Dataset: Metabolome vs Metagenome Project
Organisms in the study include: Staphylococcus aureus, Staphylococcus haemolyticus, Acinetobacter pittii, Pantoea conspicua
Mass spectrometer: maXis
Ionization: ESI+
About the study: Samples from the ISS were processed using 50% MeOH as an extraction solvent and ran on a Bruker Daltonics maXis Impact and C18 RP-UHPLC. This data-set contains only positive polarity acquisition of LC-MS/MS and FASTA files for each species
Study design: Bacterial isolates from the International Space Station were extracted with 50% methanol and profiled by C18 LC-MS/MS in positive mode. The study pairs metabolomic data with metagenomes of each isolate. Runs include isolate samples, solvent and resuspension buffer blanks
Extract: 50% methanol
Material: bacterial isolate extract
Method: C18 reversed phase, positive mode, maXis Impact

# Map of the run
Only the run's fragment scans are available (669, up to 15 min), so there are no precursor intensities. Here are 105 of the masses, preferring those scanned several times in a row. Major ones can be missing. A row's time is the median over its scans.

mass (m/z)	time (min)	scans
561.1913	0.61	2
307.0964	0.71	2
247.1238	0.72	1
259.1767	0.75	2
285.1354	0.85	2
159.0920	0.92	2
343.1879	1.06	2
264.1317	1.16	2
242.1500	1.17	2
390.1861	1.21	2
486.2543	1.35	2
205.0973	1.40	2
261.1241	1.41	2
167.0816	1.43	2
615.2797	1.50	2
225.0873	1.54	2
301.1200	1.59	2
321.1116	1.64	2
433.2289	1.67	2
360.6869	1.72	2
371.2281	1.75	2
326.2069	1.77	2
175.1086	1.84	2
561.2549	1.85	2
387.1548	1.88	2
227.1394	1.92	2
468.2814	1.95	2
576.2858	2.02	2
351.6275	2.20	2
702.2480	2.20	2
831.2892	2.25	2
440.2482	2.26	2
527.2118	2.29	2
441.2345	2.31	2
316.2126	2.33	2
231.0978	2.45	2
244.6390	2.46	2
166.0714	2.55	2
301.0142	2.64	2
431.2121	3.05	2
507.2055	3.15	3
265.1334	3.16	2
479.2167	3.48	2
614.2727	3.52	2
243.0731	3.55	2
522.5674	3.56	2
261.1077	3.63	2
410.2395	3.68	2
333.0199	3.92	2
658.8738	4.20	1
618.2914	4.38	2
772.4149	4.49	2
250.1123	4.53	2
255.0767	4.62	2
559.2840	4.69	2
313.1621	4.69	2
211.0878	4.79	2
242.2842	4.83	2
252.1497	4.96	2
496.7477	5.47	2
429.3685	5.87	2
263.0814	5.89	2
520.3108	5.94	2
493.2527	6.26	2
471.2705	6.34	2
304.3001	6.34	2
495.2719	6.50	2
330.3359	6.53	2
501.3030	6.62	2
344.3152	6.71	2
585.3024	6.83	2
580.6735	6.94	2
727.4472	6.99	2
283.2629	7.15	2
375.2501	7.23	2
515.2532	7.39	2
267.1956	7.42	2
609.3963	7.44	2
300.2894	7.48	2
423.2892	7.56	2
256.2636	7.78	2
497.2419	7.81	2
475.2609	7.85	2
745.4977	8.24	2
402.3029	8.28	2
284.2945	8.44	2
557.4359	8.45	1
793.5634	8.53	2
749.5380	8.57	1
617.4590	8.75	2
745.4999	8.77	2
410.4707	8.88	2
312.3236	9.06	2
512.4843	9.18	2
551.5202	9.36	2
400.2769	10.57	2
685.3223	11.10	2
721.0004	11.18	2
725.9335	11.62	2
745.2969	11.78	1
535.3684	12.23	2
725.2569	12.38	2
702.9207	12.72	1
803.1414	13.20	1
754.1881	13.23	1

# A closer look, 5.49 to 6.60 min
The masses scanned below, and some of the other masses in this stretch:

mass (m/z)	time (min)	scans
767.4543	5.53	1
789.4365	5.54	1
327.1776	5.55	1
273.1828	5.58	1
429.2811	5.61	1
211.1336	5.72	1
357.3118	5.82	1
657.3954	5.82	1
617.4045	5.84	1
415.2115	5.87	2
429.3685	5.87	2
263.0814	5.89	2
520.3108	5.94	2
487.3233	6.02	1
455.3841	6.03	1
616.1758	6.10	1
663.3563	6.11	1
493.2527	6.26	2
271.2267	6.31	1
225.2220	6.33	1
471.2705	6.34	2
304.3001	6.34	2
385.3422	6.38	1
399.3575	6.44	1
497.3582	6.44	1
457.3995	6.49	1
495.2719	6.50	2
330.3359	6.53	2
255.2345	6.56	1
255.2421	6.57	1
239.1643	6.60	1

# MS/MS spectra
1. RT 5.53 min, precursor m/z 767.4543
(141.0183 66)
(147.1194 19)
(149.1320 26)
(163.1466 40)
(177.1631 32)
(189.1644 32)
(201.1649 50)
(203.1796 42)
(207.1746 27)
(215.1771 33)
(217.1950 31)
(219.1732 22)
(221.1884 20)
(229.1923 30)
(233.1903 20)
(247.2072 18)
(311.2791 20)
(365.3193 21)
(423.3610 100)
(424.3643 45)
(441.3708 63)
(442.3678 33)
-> [M+H]+ of C41H66O13; probably Soyasaponin IV, CC1(C)CC(O)C2(C)CCC3(C)C(=CCC4C5(C)CCC(OC6OC(C(=O)O)C(O)C(O)C6OC6OCC(O)C(O)C6O)C(C)(CO)C5CCC43C)C2C1 or a near isomer. (p = 0.82).
Peaks:
  141.0183 C6H5O4+
  149.1320 C11H17+
  177.1631 C13H21+
  189.1644 C14H21+
  203.1796 C15H23+
  207.1746 C14H23O+
  217.1950 C16H25+
  219.1732 C15H23O+
  221.1884 C15H25O+
  233.1903 C16H25O+
  365.3193 C27H41+
  423.3610 C30H47O+
  441.3708 C30H49O2+
Possible structures for C41H66O13 [M+H]+ (probability):
  30% Soyasaponin IV, CC1(C)CC(O)C2(C)CCC3(C)C(=CCC4C5(C)CCC(OC6OC(C(=O)O)C(O)C(O)C6OC6OCC(O)C(O)C6O)C(C)(CO)C5CCC43C)C2C1
  5% CC1(C)CC(O)C2(C)CCC3(C)C(=CCC4C5(C)CCC(OC6OC(C(=O)O)C(O)C(O)C6OC6OC(CO)C(O)C6O)C(C)(CO)C5CCC43C)C2C1
  65% none of these

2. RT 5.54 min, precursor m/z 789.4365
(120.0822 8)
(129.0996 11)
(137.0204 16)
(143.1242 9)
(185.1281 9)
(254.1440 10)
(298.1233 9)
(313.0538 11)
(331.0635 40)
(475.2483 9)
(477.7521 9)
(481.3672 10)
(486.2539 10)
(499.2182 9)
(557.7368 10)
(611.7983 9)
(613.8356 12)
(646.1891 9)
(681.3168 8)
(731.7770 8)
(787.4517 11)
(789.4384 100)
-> Comes out with scan 1, and the two masses fit one molecule, C41H66O13, as [M+H]+ there and [M+Na]+ here. From this scan alone: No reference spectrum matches. No formula scored well.

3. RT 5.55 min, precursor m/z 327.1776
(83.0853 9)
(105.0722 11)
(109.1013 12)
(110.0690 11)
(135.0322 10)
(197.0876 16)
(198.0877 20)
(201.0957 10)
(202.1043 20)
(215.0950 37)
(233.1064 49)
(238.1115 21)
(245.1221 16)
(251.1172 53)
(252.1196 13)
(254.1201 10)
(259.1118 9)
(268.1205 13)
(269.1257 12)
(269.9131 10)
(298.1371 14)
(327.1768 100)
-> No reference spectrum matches. No formula scored well. Fragments with one fitting formula: 109.1013 C8H13+, 83.0853 C6H11+.

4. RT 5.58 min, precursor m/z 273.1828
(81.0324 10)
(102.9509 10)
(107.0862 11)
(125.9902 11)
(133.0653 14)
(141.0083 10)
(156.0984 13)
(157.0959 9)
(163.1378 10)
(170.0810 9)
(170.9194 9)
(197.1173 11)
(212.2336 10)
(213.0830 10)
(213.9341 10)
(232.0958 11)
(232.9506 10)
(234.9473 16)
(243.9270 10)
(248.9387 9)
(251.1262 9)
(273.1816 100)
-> Ion formula C16H26NaO2+; adduct and structure open. This ion alone may not settle the call.

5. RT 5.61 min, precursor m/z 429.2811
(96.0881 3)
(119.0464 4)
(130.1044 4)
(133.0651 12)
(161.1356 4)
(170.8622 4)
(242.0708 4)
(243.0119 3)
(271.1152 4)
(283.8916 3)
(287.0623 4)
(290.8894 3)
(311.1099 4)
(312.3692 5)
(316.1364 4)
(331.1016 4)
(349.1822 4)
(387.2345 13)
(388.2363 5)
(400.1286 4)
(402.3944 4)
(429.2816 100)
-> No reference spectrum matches. No formula scored well. Precursor loses C3H6 to 387.2345.

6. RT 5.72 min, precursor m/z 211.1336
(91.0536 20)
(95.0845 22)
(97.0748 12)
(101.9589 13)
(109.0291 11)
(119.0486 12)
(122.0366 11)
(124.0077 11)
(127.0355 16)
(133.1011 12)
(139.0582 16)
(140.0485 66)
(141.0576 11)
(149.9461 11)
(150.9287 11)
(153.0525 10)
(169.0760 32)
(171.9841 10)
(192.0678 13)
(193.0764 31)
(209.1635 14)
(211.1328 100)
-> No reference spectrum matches. No formula scored well. Fragments with one fitting formula: 133.1011 C10H13+, 109.0291 C6H5O2+, 95.0845 C7H11+, 91.0536 C7H7+. Possible markers: 91.0536 (benzyl or tropylium).

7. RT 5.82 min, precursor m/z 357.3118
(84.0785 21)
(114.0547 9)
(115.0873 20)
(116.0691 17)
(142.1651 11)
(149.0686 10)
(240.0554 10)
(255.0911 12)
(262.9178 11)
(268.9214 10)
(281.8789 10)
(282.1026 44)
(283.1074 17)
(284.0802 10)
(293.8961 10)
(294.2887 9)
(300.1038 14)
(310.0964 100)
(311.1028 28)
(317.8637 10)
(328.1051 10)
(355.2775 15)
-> Ion formula C20H41N2O3+; adduct and structure open. This scan alone may not settle the call. Much of the strong signal is not assigned to this ion.

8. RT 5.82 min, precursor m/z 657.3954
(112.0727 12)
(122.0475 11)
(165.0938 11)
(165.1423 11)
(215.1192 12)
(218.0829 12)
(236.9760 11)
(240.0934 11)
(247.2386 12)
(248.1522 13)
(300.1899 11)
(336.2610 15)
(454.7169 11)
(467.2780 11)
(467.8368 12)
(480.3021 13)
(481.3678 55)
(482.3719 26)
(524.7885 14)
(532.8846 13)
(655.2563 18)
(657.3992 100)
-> Best ion formula, uncertain: C36H58NaO9+. This scan alone may not settle the call.

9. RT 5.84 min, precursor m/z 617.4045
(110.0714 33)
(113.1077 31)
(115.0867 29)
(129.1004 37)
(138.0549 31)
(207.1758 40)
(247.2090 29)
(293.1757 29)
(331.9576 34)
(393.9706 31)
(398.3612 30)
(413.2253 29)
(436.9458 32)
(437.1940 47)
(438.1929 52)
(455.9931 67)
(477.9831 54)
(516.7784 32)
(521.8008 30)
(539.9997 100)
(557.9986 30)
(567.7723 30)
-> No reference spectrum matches. No formula scored well. Fragments with one fitting formula: 115.0867 C5H11N2O+, 113.1077 C6H13N2+.

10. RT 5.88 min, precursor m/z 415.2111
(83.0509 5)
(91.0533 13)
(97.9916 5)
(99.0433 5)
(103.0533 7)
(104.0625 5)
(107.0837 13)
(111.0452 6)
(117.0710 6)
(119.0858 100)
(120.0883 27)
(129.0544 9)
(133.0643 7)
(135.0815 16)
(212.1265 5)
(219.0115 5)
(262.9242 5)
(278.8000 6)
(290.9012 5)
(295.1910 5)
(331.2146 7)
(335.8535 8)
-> Best ion formula, uncertain: C22H32NaO6+. (p = 0.62).
Peaks:
  91.0533 C7H7+
  99.0433 C5H7O2+
  103.0533 C8H7+
  119.0858 C9H11+
  129.0544 C6H9O3+
  133.0643 C9H9O+
  295.1910 C17H27O4+
Possible structures for C22H32O6 [M+Na]+ (probability):
  32% CC(=O)OCC(=CC(=O)O)CCC1C(C=O)=CC(O)C2C(C)(C)CCCC12C
  68% none of these

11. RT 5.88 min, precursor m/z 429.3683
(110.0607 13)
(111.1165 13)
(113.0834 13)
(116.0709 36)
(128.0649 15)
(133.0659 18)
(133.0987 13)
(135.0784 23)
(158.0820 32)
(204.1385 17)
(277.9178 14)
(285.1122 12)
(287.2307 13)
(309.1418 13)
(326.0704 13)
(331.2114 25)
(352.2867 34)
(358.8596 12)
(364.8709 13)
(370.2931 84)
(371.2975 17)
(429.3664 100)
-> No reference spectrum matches. No formula scored well. Precursor loses C3H9N to 370.2931. Fragments with one fitting formula: 158.0820 C7H12NO3+, 116.0709 C5H10NO2+, 111.1165 C8H15+, 110.0607 C6H8NO+.

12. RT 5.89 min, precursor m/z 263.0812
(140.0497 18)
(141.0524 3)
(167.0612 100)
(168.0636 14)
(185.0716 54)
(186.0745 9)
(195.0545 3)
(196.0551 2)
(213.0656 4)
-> Tentatively furan-2-yl(9H-pyrido[3,4-b]indol-1-yl)methanone, O=C(c1ccco1)c1nccc2c1[nH]c1ccccc12 (C16H10N2O2, [M+H]+). (p = 0.66).
Peaks:
  140.0497 C10H6N+
  167.0612 C11H7N2+ (loss of C5H4O2)
  213.0656 C12H9N2O2+ (loss of C4H2)
Possible structures for C16H10N2O2 [M+H]+ (probability):
  66% furan-2-yl(9H-pyrido[3,4-b]indol-1-yl)methanone, O=C(c1ccco1)c1nccc2c1[nH]c1ccccc12
  3% furan-2-yl(pyrrolo[1,2-a]quinoxalin-4-yl)methanone, O=C(c1ccco1)c1nc2ccccc2n2cccc12
  31% none of these

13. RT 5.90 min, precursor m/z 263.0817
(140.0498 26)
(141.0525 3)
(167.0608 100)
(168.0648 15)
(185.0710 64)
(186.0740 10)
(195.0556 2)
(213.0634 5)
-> Tentatively furan-2-yl(9H-pyrido[3,4-b]indol-1-yl)methanone, O=C(c1ccco1)c1nccc2c1[nH]c1ccccc12 (C16H10N2O2, [M+H]+). (p = 0.66).
Peaks:
  140.0498 C10H6N+
  167.0608 C11H7N2+ (loss of C5H4O2)
Possible structures for C16H10N2O2 [M+H]+ (probability):
  66% furan-2-yl(9H-pyrido[3,4-b]indol-1-yl)methanone, O=C(c1ccco1)c1nccc2c1[nH]c1ccccc12
  3% furan-2-yl(pyrrolo[1,2-a]quinoxalin-4-yl)methanone, O=C(c1ccco1)c1nc2ccccc2n2cccc12
  31% none of these

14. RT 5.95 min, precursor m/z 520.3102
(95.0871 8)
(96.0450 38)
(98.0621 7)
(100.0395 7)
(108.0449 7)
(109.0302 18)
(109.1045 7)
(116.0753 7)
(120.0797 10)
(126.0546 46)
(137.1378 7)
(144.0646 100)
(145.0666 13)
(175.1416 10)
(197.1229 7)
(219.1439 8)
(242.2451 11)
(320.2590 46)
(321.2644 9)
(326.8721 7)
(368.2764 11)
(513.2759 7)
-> Likely formula C25H45NO10 ([M+H]+, ion C25H46NO10+). This scan alone may not settle the call. (p = 0.91).
Peaks:
  96.0450 C5H6NO+
  100.0395 C4H6NO2+
  108.0449 C6H6NO+
  120.0797 C8H10N+
  126.0546 C6H8NO2+
  144.0646 C6H10NO3+
  320.2590 C20H34NO2+

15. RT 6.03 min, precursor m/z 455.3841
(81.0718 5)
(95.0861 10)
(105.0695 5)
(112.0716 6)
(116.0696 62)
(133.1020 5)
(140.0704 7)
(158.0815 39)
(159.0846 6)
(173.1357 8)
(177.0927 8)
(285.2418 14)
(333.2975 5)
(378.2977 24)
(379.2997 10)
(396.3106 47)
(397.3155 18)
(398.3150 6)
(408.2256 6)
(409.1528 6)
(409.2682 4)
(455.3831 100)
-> Best ion formula, uncertain: C26H51N2O4+. (p = 0.61).
Peaks:
  95.0861 C7H11+
  105.0695 C8H9+
  116.0696 C5H10NO2+
  140.0704 C7H10NO2+
  158.0815 C7H12NO3+
  285.2418 C17H33O3+
  333.2975 C19H41O4+
  378.2977 C23H40NO3+
  396.3106 C23H42NO4+ (loss of C3H9N)
  455.3831 C26H51N2O4+ (precursor)
Possible structures for C26H51N2O4 [M]+ (probability):
  5% CCCCCCC(O)CC=CCCCCCCCC(=O)NCCCC(C(=O)O)[N+](C)(C)C
  4% CCCCCCC(O)CC=CCCCCCCCC(=O)NC(CCC)(C(=O)O)[N+](C)(C)C
  4% CCCCCCC(O)CC=CCCCCCCCC(=O)NC(CC)C(C(=O)O)[N+](C)(C)C
  87% none of these

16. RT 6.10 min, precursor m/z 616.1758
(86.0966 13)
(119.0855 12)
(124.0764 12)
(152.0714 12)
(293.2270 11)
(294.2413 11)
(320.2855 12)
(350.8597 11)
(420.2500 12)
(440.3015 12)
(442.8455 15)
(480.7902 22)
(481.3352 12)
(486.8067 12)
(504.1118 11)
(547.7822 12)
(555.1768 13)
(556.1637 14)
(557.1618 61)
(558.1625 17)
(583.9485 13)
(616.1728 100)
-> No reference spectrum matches. No formula scored well. Fragments with one fitting formula: 152.0714 C8H10NO2+, 124.0764 C7H10NO+, 119.0855 C9H11+, 86.0966 C5H12N+. Possible markers: 86.0966 (leucine or isoleucine immonium).

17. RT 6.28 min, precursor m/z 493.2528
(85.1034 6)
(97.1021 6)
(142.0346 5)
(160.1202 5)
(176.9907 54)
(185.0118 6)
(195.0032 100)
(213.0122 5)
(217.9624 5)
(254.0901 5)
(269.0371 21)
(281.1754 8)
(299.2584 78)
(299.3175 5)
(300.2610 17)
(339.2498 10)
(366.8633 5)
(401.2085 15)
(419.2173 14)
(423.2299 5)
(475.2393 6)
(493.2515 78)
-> Likely the lipid LPG 15:0 (C21H43O9P, [M+Na]+). (p = 0.88).
Peaks:
  195.0032 C3H9NaO6P+
  213.0122 C3H11NaO7P+
  299.2584 C18H35O3+
  339.2498 C18H36NaO4+
  401.2085 C20H34O6P+
  493.2515 C21H43NaO9P+ (precursor)

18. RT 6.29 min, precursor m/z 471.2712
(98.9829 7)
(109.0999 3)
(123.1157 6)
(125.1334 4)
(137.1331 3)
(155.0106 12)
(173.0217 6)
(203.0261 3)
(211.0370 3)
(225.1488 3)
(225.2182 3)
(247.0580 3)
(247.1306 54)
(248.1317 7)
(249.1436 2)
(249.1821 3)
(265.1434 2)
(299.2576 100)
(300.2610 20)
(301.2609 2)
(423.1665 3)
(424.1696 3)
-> Elutes with scan 17, and together they fit one molecule, C21H43O9P, as [M+Na]+ there and [M+H]+ here. That would make the ion C21H44O9P+.
Peaks:
  123.1157 C9H15+
  155.0106 C3H8O5P+
  173.0217 C3H10O6P+
  299.2576 C18H35O3+

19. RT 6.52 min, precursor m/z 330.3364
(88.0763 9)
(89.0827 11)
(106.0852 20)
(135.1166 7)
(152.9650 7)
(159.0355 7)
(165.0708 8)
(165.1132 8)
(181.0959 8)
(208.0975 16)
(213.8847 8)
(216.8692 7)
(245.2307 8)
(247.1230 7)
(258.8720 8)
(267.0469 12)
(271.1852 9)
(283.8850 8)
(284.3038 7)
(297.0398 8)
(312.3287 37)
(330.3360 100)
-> Best ion formula, uncertain: C20H44NO2+.

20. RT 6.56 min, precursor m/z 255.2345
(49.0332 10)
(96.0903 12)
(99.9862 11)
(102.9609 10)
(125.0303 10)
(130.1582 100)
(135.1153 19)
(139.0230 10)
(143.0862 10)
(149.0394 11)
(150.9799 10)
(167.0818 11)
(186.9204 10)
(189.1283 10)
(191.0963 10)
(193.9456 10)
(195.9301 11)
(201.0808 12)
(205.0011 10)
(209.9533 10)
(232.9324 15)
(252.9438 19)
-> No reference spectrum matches. No formula scored well.

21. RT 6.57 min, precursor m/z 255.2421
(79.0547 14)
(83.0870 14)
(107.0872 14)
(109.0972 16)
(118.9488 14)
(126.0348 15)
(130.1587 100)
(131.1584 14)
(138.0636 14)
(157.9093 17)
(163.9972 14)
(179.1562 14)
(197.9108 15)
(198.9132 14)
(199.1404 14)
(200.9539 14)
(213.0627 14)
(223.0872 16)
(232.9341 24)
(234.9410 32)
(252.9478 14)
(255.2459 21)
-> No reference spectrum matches. No formula scored well. Fragments with one fitting formula: 130.1587 C8H20N+.

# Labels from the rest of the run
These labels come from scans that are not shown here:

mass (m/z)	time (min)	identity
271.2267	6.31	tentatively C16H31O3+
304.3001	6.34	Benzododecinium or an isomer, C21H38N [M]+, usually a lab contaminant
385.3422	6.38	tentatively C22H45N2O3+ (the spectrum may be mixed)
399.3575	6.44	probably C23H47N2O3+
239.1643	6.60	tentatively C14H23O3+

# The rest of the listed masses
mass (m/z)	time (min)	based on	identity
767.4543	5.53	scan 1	likely Soyasaponin IV or an isomer, C41H66O13 [M+H]+
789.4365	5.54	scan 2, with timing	probably [M+Na]+ of the molecule that gives 767.4543 (likely Soyasaponin IV or an isomer)
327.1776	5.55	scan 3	not assigned
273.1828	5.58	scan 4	probably C16H26NaO2+
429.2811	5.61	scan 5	not assigned
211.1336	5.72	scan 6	not assigned
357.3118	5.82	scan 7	probably C20H41N2O3+ (the spectrum may be mixed)
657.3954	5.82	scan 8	tentatively C36H58NaO9+
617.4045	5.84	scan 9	not assigned
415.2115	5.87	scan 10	tentatively C22H32NaO6+
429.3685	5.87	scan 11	not assigned
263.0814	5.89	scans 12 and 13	tentatively furan-2-yl(9H-pyrido[3,4-b]indol-1-yl)methanone, C16H10N2O2 [M+H]+
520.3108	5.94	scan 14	probably C25H45NO10 [M+H]+
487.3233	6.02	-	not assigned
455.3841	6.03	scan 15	tentatively C26H51N2O4+
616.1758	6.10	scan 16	not assigned
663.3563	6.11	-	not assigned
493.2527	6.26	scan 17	likely LPG 15:0, C21H43O9P [M+Na]+
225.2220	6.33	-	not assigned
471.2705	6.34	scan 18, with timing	probably [M+H]+ of the molecule that gives 493.2527 (likely LPG 15:0)
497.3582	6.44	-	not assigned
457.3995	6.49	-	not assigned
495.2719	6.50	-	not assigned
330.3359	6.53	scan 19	tentatively C20H44NO2+
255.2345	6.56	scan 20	not assigned
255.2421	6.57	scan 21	not assigned

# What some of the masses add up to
- At 5.53 min, 2 masses probably come from one molecule, likely Soyasaponin IV or an isomer (C41H66O13): 767.4543 [M+H]+ and 789.4365 [M+Na]+.
- At 6.26 min, 2 masses probably come from one molecule, likely LPG 15:0 (C21H43O9P): 493.2527 [M+Na]+ and 471.2705 [M+H]+.